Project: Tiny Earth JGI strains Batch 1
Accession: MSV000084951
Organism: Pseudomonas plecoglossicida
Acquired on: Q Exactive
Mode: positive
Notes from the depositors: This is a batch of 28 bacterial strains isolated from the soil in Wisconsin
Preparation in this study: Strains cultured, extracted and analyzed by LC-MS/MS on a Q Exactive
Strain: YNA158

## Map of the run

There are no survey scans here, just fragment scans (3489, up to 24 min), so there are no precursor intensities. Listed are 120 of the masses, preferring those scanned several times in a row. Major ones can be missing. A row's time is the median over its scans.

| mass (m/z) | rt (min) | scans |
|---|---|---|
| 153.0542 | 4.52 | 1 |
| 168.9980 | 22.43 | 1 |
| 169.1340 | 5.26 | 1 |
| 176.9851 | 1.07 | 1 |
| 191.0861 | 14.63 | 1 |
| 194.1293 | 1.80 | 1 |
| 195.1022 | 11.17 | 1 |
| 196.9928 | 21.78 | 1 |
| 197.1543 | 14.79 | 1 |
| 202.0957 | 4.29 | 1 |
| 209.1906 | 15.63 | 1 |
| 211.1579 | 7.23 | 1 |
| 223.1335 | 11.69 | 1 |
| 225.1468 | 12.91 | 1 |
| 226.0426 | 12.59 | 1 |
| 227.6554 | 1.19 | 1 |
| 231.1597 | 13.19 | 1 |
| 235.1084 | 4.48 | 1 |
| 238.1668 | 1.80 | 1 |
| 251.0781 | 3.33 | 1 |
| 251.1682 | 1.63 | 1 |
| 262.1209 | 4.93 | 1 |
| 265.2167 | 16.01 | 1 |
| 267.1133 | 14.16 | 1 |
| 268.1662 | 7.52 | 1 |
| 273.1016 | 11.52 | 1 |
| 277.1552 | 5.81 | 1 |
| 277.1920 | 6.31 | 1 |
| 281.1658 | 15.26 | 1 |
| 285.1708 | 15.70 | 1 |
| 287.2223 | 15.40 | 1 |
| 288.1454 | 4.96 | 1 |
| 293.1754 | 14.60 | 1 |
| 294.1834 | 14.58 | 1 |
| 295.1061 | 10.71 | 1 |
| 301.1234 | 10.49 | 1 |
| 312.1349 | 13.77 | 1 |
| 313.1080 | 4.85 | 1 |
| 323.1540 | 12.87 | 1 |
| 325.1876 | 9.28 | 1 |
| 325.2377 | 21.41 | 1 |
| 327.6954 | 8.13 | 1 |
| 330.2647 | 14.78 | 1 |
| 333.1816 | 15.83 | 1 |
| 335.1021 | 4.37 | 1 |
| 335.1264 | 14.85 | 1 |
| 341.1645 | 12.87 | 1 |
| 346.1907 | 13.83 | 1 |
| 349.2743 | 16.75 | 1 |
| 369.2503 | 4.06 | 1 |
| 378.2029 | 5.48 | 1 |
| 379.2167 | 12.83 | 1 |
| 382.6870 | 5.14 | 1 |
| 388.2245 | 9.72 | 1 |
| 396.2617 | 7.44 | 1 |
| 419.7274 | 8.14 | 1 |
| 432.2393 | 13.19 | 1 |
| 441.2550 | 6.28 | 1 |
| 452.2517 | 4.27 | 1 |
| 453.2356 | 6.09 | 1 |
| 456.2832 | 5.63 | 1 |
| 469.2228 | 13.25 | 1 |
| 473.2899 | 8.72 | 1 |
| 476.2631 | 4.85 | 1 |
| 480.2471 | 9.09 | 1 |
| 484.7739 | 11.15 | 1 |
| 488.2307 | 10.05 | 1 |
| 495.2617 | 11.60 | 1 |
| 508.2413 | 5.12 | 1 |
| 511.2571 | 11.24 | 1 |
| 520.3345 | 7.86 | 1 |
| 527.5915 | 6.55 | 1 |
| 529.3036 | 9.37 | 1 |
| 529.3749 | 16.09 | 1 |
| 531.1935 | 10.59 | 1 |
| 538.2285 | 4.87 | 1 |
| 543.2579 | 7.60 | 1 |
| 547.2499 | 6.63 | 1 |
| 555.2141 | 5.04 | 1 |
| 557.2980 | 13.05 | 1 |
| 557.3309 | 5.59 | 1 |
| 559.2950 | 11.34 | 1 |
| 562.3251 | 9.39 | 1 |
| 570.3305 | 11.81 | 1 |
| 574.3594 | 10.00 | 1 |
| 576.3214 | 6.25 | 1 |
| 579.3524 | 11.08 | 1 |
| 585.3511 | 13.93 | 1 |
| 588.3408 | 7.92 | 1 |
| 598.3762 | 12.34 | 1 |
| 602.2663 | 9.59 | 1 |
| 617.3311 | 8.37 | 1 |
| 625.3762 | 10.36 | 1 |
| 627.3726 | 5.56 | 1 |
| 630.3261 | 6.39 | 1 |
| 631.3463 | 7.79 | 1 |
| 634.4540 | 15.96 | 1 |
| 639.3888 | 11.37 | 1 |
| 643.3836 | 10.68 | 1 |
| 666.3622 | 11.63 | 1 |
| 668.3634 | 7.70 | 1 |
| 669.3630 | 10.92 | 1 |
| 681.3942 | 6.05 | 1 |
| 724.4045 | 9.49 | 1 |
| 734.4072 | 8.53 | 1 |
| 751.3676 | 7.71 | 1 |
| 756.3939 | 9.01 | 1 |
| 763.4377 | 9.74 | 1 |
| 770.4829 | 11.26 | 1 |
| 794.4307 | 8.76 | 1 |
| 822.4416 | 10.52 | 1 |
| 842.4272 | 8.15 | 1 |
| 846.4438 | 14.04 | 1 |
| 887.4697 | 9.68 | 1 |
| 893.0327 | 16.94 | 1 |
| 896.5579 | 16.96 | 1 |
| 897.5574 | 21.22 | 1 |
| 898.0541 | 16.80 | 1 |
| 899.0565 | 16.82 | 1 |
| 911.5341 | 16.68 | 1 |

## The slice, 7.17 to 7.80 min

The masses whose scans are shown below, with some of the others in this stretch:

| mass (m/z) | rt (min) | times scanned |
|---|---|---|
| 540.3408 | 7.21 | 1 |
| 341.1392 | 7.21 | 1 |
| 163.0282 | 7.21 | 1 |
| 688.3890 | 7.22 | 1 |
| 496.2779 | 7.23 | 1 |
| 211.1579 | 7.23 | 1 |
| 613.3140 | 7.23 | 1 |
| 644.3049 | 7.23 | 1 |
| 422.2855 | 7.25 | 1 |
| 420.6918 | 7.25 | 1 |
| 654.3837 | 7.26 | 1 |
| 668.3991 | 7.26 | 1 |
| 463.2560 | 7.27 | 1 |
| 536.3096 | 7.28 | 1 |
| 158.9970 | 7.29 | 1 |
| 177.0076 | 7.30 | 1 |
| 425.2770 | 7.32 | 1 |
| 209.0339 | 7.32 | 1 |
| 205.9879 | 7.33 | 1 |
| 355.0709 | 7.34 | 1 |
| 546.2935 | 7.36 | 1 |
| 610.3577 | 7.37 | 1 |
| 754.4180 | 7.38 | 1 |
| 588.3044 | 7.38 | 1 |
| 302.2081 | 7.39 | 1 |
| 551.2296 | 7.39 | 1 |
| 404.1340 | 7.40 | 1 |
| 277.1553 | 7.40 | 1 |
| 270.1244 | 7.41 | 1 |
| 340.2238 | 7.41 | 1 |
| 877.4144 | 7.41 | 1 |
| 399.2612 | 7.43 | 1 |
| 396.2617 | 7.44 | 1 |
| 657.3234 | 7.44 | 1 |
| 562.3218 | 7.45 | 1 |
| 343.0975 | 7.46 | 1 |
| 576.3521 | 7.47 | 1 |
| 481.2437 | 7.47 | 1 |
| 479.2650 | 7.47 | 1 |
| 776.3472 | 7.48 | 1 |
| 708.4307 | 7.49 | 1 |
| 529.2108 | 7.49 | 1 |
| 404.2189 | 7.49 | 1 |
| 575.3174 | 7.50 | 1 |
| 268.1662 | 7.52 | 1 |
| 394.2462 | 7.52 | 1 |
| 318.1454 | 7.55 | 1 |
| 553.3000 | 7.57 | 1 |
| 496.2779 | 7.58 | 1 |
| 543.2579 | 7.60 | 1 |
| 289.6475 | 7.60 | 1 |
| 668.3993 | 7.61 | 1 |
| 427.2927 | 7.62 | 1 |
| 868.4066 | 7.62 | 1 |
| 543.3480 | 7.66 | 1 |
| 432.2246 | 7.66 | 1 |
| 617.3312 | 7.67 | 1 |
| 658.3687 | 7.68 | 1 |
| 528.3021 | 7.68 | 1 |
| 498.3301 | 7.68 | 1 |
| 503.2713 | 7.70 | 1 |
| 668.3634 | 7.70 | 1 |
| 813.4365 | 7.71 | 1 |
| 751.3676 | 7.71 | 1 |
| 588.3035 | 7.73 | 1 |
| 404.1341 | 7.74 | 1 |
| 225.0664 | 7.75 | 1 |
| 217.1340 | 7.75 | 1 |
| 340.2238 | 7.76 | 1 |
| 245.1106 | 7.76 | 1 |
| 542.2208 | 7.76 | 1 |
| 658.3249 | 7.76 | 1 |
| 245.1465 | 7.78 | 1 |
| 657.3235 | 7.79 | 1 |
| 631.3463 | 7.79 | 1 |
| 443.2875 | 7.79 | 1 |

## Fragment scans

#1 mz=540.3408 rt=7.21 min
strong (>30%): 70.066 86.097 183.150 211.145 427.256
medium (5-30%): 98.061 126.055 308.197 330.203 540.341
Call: [M+H]+ of C26H45N5O7; a weak lead is CCC(C)C(N)C(=O)N1CCCC1C(=O)N1CCCC1C(=O)NC(CC(C)C)C(=O)NC(C(=O)O)C(C)O or something close to it. Estimated probability 0.52. Likely class: Polypeptides.
Possible structures for C26H45N5O7 [M+H]+ (probability): CCC(C)C(N)C(=O)N1CCCC1C(=O)N1CCCC1C(=O)NC(CC(C)C)C(=O)NC(C(=O)O)C(C)O: 0.28; CCC(C)C(N)C(=O)N1CCCC1C(=O)N1CCCC1C(=O)NC(C(=O)NC(C(=O)O)C(C)O)C(C)CC (in silico): 0.03; CC(C)CC(N)C(=O)N1CCCC1C(=O)N1CCCC1C(=O)NC(CC(C)C)C(=O)NC(C(=O)O)C(C)O (in silico): 0.03; other: 0.66
Peaks: 70.066: C4H8N+; 86.097: C5H12N+; 98.061: C5H8NO+; 126.055: C6H8NO2+; 183.150: C10H19N2O+; 211.145: C11H19N2O2+; 308.197: C16H26N3O3+; 330.203: C15H28N3O5+; 427.256: C20H35N4O6+ loss of C6H11NO; 540.341: C26H46N5O7+ precursor

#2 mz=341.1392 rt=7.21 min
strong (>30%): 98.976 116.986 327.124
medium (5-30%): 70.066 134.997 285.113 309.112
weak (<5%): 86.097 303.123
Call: Tentative composition C20H21O5+. Another ion of the same compound would help confirm this. Estimated probability 0.65.
Peaks: 285.113: C17H17O4+ loss of C3H4O; 309.112: C19H17O4+ loss of CH4O; 327.124: C19H19O5+ loss of CH2

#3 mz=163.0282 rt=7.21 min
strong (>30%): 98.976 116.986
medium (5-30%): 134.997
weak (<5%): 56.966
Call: Reads as inorganic or metal-containing ion. Estimated probability 0.80.

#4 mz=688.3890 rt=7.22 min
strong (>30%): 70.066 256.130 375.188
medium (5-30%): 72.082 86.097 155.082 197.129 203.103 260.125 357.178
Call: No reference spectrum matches. No formula scored well. Small ions: 155.082 C7H11N2O2+, 86.097 C5H12N+.

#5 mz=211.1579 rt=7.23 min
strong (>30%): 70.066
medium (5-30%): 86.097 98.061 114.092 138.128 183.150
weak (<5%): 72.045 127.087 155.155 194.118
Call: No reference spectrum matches. No formula scored well. Small ions: 138.128 C9H16N+, 98.061 C5H8NO+, 86.097 C5H12N+.

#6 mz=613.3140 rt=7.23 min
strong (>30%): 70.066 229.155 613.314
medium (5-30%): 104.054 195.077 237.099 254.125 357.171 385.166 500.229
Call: Tentative composition C26H45N8O7S+. Estimated probability 0.51.
Peaks: 70.066: C4H8N+; 104.054: C4H10NS+; 229.155: C11H21N2O3+; 500.229: C20H34N7O6S+ loss of C6H11NO; 613.314: C26H45N8O7S+ precursor

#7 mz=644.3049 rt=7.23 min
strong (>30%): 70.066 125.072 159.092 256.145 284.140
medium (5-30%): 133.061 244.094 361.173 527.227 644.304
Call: C30H42N7O9+; most likely C30H41N7O9 as [M+H]+. No structure assigned. Estimated probability 0.87.
Possible structures for C30H41N7O9 [M+H]+ (probability): CC(C)C(NC(=O)C(CCC(N)=O)NC(=O)C(CC(=O)O)NC(=O)C(Cc1c[nH]c2ccccc12)NC(=O)C1CCCN1)C(=O)O (in silico): 0.19; other: 0.81
Peaks: 70.066: C4H8N+; 125.072: C6H9N2O+; 133.061: C4H9N2O3+; 159.092: C10H11N2+; 244.094: C9H14N3O5+; 256.145: C15H18N3O+; 284.140: C16H18N3O2+; 361.173: C14H25N4O7+; 527.227: C25H31N6O7+ loss of C5H11NO2; 644.304: C30H42N7O9+ precursor

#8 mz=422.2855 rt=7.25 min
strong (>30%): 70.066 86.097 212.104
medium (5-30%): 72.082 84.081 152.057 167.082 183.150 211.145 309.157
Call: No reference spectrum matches. No formula scored well. Small ions: 167.082 C8H11N2O2+, 86.097 C5H12N+, 84.081 C5H10N+.

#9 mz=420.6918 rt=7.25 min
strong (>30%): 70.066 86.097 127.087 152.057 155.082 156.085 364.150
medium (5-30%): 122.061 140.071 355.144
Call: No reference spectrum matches. No formula scored well. Small ions: 155.082 C7H11N2O2+, 140.071 C7H10NO2+, 127.087 C6H11N2O+, 122.061 C7H8NO+, 86.097 C5H12N+.

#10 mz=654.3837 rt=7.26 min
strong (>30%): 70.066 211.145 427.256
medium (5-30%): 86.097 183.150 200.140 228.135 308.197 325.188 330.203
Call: [M+H]+ of C30H51N7O9; a weak lead is CCC(C)C(NC(=O)C(N)CC(N)=O)C(=O)N1CCCC1C(=O)N1CCCC1C(=O)NC(CC(C)C)C(=O)NC(C(=O)O)C(C)O or something close to it. Estimated probability 0.52. Likely class: Polypeptides.
Peaks: 70.066: C4H8N+; 86.097: C5H12N+; 183.150: C10H19N2O+; 200.140: C9H18N3O2+; 211.145: C11H19N2O2+; 228.135: C10H18N3O3+; 308.197: C16H26N3O3+; 330.203: C15H28N3O5+; 427.256: C20H35N4O6+

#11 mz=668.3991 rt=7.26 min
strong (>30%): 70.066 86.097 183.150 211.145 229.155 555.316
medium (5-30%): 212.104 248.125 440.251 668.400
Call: [M+H]+ of C31H53N7O9; a weak lead is CCC(C)C(N)C(=O)N1CCCC1C(=O)N1CCCC1C(=O)NC(CC(C)C)C(=O)NC(C(=O)NC(CCC(N)=O)C(=O)O)C(C)O or something close to it. Estimated probability 0.52. Likely class: Polypeptides.
Possible structures for C31H53N7O9 [M+H]+ (probability): CCC(C)C(N)C(=O)N1CCCC1C(=O)N1CCCC1C(=O)NC(CC(C)C)C(=O)NC(C(=O)NC(CCC(N)=O)C(=O)O)C(C)O: 0.19; other: 0.81
Peaks: 70.066: C4H8N+; 86.097: C5H12N+; 183.150: C10H19N2O+; 211.145: C11H19N2O2+; 212.104: C9H14N3O3+; 229.155: C11H21N2O3+; 248.125: C9H18N3O5+; 440.251: C20H34N5O6+; 555.316: C25H43N6O8+ loss of C6H11NO; 668.400: C31H54N7O9+ precursor

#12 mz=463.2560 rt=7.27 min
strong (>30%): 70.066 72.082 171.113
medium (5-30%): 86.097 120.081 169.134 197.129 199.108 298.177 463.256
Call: C23H35N4O6+; most likely C23H34N4O6 as [M+H]+. No structure assigned. Estimated probability 0.95. Likely class: Polypeptides.
Possible structures for C23H34N4O6 [M+H]+ (probability): CC(C)C(NC(=O)C1CCCN1C(=O)C(N)C(C)O)C(=O)NC(Cc1ccccc1)C(=O)O (in silico): 0.13; other: 0.87
Peaks: 70.066: C4H8N+; 72.082: C4H10N+; 86.097: C5H12N+; 120.081: C8H10N+; 169.134: C9H17N2O+; 171.113: C8H15N2O2+; 197.129: C10H17N2O2+; 199.108: C9H15N2O3+; 298.177: C14H24N3O4+ loss of C9H11NO2; 463.256: C23H35N4O6+ precursor

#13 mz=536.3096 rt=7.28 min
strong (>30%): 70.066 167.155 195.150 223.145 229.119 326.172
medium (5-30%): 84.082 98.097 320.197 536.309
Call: Tentative composition C26H42N5O7+. Estimated probability 0.50.
Peaks: 70.066: C4H8N+; 84.082: C5H10N+; 98.097: C6H12N+; 167.155: C10H19N2+; 195.150: C11H19N2O+; 223.145: C12H19N2O2+; 229.119: C10H17N2O4+; 326.172: C15H24N3O5+; 536.309: C26H42N5O7+ precursor

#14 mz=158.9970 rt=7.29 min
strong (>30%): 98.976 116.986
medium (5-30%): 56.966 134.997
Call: Reads as inorganic or metal-containing ion. Estimated probability 0.80.

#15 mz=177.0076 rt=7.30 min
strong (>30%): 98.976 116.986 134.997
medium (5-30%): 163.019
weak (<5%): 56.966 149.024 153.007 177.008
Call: Probably not a sample metabolite as such: calcium adduct ion, CaC4H9O5+. Estimated probability 0.91.

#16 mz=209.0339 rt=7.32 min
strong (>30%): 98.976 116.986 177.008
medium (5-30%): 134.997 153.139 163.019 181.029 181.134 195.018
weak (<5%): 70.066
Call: Probably not a sample metabolite as such: calcium adduct ion, CaC5H13O6+. Estimated probability 0.86.

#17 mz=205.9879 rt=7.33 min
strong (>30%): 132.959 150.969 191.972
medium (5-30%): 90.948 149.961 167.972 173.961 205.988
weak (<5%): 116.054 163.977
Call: Reads as inorganic or metal-containing ion. Estimated probability 0.80.

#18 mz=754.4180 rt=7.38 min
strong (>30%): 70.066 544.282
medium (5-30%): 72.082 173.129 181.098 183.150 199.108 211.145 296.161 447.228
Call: C35H60N7O9S+; most likely C35H59N7O9S as [M+H]+. No structure assigned. Estimated probability 0.87. Likely class: Polypeptides.
Peaks: 70.066: C4H8N+; 72.082: C4H10N+; 173.129: C8H17N2O2+; 181.098: C9H13N2O2+; 183.150: C10H19N2O+; 199.108: C9H15N2O3+; 211.145: C11H19N2O2+; 296.161: C14H22N3O4+; 447.228: C19H35N4O6S+

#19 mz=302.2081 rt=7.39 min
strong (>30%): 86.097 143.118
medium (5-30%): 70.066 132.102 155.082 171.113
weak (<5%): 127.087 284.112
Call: C14H28N3O4+; most likely C14H27N3O4 as [M+H]+. No structure assigned. Estimated probability 0.98.
Possible structures for C14H27N3O4 [M+H]+ (probability): Gly-Ile-Ile, CCC(C)C(NC(=O)C(NC(=O)CN)C(C)CC)C(=O)O: 0.17; Gly-Leu-Ile, CCC(C)C(NC(=O)C(CC(C)C)NC(=O)CN)C(=O)O: 0.05; Gly-Ile-Leu, CCC(C)C(NC(=O)CN)C(=O)NC(CC(C)C)C(=O)O: 0.04; other: 0.74
Peaks: 70.066: C4H8N+; 86.097: C5H12N+; 127.087: C6H11N2O+ loss of C8H17NO3; 132.102: C6H14NO2+ loss of C8H14N2O2; 143.118: C7H15N2O+ loss of C7H13NO3; 155.082: C7H11N2O2+ loss of C7H17NO2; 171.113: C8H15N2O2+ loss of C6H13NO2

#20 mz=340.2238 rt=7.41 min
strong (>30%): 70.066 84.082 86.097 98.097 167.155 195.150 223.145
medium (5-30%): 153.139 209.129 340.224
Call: C17H30N3O4+; most likely C17H29N3O4 as [M+H]+. No structure assigned. Estimated probability 0.92.
Peaks: 70.066: C4H8N+; 84.082: C5H10N+; 86.097: C5H12N+; 98.097: C6H12N+; 153.139: C9H17N2+ loss of C8H13NO4; 167.155: C10H19N2+ loss of C7H11NO4; 195.150: C11H19N2O+ loss of C6H11NO3; 209.129: C11H17N2O2+ loss of C6H13NO2; 223.145: C12H19N2O2+ loss of C5H11NO2; 340.224: C17H30N3O4+ precursor

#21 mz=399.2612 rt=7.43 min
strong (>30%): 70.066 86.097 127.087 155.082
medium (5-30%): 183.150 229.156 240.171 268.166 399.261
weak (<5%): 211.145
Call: C19H35N4O5+; most likely C19H34N4O5 as [M+H]+. No structure assigned. Estimated probability 0.99. Likely class: Polypeptides.
Peaks: 70.066: C4H8N+; 86.097: C5H12N+; 127.087: C6H11N2O+; 155.082: C7H11N2O2+; 183.150: C10H19N2O+; 211.145: C11H19N2O2+ loss of C8H16N2O3; 229.156: C11H21N2O3+ loss of C8H14N2O2; 240.171: C12H22N3O2+ loss of C7H13NO3; 268.166: C13H22N3O3+ loss of C6H13NO2; 399.261: C19H35N4O5+ precursor

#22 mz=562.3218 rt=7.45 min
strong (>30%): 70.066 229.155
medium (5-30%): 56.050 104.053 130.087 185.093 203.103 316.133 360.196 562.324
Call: Tentative composition C26H45N5NaO7+. Another ion of the same compound would help confirm this. Estimated probability 0.67.
Peaks: 56.050: C3H6N+; 70.066: C4H8N+; 130.087: C6H12NO2+; 185.093: C8H13N2O3+; 203.103: C8H15N2O4+; 229.155: C11H21N2O3+; 360.196: C24H26NO2+; 562.324: C26H45N5NaO7+ precursor

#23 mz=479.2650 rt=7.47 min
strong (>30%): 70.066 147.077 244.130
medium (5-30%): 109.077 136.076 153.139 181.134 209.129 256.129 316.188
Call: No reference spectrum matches. No formula scored well. Small ions: 153.139 C9H17N2+, 147.077 C5H11N2O3+, 136.076 C8H10NO+, 109.077 C6H9N2+.

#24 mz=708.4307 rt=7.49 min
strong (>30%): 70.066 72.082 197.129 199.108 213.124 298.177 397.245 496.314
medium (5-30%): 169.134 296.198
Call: C34H58N7O9+; most likely C34H57N7O9 as [M+H]+. No structure assigned. Estimated probability 0.99. Likely class: Polypeptides.
Possible structures for C34H57N7O9 [M+H]+ (probability): CC(C)C(NC(=O)C(NC(=O)C1CCCN1C(=O)C(N)C(C)O)C(C)C)C(=O)NC(C(=O)N1CCCC1C(=O)N1CCCC1C(=O)O)C(C)C: 0.49; other: 0.51
Peaks: 70.066: C4H8N+; 72.082: C4H10N+; 169.134: C9H17N2O+; 197.129: C10H17N2O2+; 199.108: C9H15N2O3+; 213.124: C10H17N2O3+; 296.198: C15H26N3O3+; 298.177: C14H24N3O4+; 496.314: C24H42N5O6+

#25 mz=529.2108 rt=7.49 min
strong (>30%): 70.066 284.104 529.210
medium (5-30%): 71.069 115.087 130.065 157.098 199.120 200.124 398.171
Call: C21H34N7O5S2+; most likely C21H33N7O5S2 as [M+H]+. No structure assigned. What was isolated is the M+1 isotope of that ion. Estimated probability 0.83.

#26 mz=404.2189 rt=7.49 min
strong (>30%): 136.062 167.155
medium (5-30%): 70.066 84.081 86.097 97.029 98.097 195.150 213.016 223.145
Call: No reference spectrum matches. No formula scored well. Small ions: 167.155 C10H19N2+, 136.062 C5H6N5+, 98.097 C6H12N+, 97.029 C5H5O2+, 86.097 C5H12N+, 84.081 C5H10N+.

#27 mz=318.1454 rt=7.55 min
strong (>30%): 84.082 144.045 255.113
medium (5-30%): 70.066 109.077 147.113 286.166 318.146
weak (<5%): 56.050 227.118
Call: C16H20N3O4+; most likely C16H19N3O4 as [M+H]+. No structure assigned. Estimated probability 0.97.
Possible structures for C16H19N3O4 [M+H]+ (probability): NC(CCCCNC(=O)C(=O)c1c[nH]c2ccccc12)C(=O)O (in silico): 0.13; other: 0.87
Peaks: 56.050: C3H6N+; 70.066: C4H8N+; 84.082: C5H10N+; 109.077: C6H9N2+; 144.045: C9H6NO+ loss of C7H14N2O3; 147.113: C6H15N2O2+ loss of C10H5NO2; 227.118: C14H15N2O+ loss of C2H5NO3; 255.113: C15H15N2O2+ loss of CH5NO2; 318.146: C16H20N3O4+ precursor

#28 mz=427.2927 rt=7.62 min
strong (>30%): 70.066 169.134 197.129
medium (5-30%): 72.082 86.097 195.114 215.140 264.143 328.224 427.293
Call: C21H39N4O5+; most likely C21H38N4O5 as [M+H]+. No structure assigned. Estimated probability 0.95.
Peaks: 70.066: C4H8N+; 72.082: C4H10N+; 86.097: C5H12N+; 169.134: C9H17N2O+; 195.114: C10H15N2O2+; 197.129: C10H17N2O2+; 215.140: C10H19N2O3+; 328.224: C16H30N3O4+ loss of C5H9NO; 427.293: C21H39N4O5+ precursor

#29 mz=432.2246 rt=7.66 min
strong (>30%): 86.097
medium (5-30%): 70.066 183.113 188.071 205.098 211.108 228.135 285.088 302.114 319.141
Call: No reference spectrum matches. No formula scored well. Small ions: 86.097 C5H12N+.

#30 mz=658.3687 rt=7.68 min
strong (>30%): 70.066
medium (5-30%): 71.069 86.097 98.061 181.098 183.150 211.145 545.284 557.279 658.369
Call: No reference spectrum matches. No formula scored well. Small ions: 98.061 C5H8NO+, 86.097 C5H12N+.

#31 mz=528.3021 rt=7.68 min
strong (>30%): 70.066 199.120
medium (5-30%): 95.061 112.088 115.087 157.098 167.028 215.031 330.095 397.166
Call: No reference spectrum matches. No formula scored well. Small ions: 157.098 C7H13N2O2+, 115.087 C5H11N2O+, 112.088 C5H10N3+, 95.061 C5H7N2+.

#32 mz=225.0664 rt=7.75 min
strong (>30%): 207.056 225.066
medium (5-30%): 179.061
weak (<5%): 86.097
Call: Likely phenazine-1-carboxylic acid, O=C(O)c1cccc2nc3ccccc3nc12 or a close isomer (C13H8N2O2, [M+H]+). Estimated probability 0.88. Likely class: Diazanaphthalenes.
Possible structures for C13H8N2O2 [M+H]+ (probability): phenazine-1-carboxylic acid, O=C(O)c1cccc2nc3ccccc3nc12: 0.45; other: 0.55
Peaks: 179.061: C12H7N2+ loss of CH2O2; 207.056: C13H7N2O+ loss of H2O; 225.066: C13H9N2O2+ precursor

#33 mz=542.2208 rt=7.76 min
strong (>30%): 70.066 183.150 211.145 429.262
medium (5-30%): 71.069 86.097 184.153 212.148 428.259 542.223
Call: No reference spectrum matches. No formula scored well. Small ions: 86.097 C5H12N+.

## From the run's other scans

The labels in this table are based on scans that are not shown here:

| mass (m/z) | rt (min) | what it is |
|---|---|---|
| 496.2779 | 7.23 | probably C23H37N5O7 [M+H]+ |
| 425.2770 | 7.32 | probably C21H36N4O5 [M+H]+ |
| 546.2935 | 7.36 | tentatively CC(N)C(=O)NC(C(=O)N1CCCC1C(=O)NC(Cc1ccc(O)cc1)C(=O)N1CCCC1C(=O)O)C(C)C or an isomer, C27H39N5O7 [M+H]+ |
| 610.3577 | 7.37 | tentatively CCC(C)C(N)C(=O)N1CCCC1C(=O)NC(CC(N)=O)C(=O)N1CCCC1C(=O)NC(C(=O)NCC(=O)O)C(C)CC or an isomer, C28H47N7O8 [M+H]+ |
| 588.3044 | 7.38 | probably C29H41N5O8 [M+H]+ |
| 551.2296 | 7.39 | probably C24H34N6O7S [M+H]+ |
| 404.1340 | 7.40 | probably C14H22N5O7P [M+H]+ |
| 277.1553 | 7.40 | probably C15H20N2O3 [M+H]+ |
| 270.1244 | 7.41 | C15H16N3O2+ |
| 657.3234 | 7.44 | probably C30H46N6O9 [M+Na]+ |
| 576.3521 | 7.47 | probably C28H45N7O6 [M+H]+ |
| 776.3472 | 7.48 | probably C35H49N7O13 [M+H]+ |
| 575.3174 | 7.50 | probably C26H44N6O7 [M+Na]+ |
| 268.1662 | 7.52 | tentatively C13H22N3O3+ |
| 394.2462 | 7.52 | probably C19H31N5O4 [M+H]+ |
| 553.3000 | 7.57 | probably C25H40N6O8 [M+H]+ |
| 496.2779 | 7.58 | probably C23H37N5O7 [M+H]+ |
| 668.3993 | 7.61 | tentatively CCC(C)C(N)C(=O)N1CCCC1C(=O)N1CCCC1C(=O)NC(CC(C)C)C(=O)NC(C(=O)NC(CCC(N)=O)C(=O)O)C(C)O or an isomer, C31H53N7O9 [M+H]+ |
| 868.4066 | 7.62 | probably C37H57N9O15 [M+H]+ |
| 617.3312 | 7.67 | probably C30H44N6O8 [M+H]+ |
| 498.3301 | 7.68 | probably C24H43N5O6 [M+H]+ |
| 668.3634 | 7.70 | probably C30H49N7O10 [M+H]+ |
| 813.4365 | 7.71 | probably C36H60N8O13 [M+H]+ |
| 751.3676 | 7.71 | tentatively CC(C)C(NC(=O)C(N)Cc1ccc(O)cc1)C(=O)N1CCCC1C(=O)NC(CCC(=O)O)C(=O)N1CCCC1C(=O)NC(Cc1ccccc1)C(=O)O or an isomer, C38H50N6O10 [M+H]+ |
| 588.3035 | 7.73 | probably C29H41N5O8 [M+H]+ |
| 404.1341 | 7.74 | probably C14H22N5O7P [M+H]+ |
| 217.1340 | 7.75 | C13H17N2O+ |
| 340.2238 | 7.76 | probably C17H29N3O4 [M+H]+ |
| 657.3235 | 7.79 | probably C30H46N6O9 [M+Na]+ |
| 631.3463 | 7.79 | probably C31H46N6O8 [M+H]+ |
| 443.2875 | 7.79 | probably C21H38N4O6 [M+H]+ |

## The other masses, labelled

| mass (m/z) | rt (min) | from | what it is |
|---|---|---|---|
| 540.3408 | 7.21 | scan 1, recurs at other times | tentatively CCC(C)C(N)C(=O)N1CCCC1C(=O)N1CCCC1C(=O)NC(CC(C)C)C(=O)NC(C(=O)O)C(C)O or an isomer, C26H45N5O7 [M+H]+ (perhaps background, or a peak's tail) |
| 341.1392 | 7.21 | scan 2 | tentatively C20H21O5+ |
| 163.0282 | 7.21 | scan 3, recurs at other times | probably an inorganic or metal-containing ion (perhaps background, or a peak's tail) |
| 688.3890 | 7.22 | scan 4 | unknown |
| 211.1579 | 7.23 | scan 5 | unknown |
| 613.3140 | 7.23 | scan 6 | tentatively C26H45N8O7S+ |
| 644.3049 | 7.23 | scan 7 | probably C30H41N7O9 [M+H]+ |
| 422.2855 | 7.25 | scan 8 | unknown |
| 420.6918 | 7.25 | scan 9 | unknown |
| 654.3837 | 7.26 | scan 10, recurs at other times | tentatively CCC(C)C(NC(=O)C(N)CC(N)=O)C(=O)N1CCCC1C(=O)N1CCCC1C(=O)NC(CC(C)C)C(=O)NC(C(=O)O)C(C)O or an isomer, C30H51N7O9 [M+H]+ (perhaps background, or a peak's tail) |
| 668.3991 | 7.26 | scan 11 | tentatively CCC(C)C(N)C(=O)N1CCCC1C(=O)N1CCCC1C(=O)NC(CC(C)C)C(=O)NC(C(=O)NC(CCC(N)=O)C(=O)O)C(C)O or an isomer, C31H53N7O9 [M+H]+ |
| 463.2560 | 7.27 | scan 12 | probably C23H34N4O6 [M+H]+ |
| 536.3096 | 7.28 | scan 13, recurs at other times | tentatively C26H42N5O7+ (perhaps background, or a peak's tail) |
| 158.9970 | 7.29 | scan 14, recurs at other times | probably an inorganic or metal-containing ion (perhaps background, or a peak's tail) |
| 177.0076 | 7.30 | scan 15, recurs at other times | probably a calcium adduct ion (perhaps background, or a peak's tail) |
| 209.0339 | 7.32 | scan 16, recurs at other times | probably a calcium adduct ion (perhaps background, or a peak's tail) |
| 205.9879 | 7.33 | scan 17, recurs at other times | probably an inorganic or metal-containing ion (perhaps background, or a peak's tail) |
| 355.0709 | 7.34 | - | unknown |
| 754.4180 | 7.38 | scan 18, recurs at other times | probably C35H59N7O9S [M+H]+ (perhaps background, or a peak's tail) |
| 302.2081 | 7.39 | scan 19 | probably C14H27N3O4 [M+H]+ |
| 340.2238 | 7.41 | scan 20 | probably C17H29N3O4 [M+H]+ |
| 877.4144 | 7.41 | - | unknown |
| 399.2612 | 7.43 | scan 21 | probably C19H34N4O5 [M+H]+ |
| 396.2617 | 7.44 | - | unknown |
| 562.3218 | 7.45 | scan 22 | tentatively C26H45N5NaO7+ |
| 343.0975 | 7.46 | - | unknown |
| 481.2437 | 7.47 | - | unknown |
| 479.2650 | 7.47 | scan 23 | unknown |
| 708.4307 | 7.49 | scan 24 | probably C34H57N7O9 [M+H]+ |
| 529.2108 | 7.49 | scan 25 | perhaps an isotope peak of C21H34N7O5S2+ |
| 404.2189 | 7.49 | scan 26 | unknown |
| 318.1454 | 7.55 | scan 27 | probably C16H19N3O4 [M+H]+ |
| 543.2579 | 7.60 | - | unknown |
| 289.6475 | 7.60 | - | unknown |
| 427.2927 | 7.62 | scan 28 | probably C21H38N4O5 [M+H]+ |
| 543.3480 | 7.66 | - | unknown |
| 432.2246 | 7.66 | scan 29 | unknown |
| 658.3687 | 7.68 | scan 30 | unknown |
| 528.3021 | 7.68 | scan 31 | unknown |
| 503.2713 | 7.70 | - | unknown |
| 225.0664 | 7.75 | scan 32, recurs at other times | likely phenazine-1-carboxylic acid or an isomer, C13H8N2O2 [M+H]+ (perhaps background, or a peak's tail) |
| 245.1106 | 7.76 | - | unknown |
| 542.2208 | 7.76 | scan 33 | unknown |
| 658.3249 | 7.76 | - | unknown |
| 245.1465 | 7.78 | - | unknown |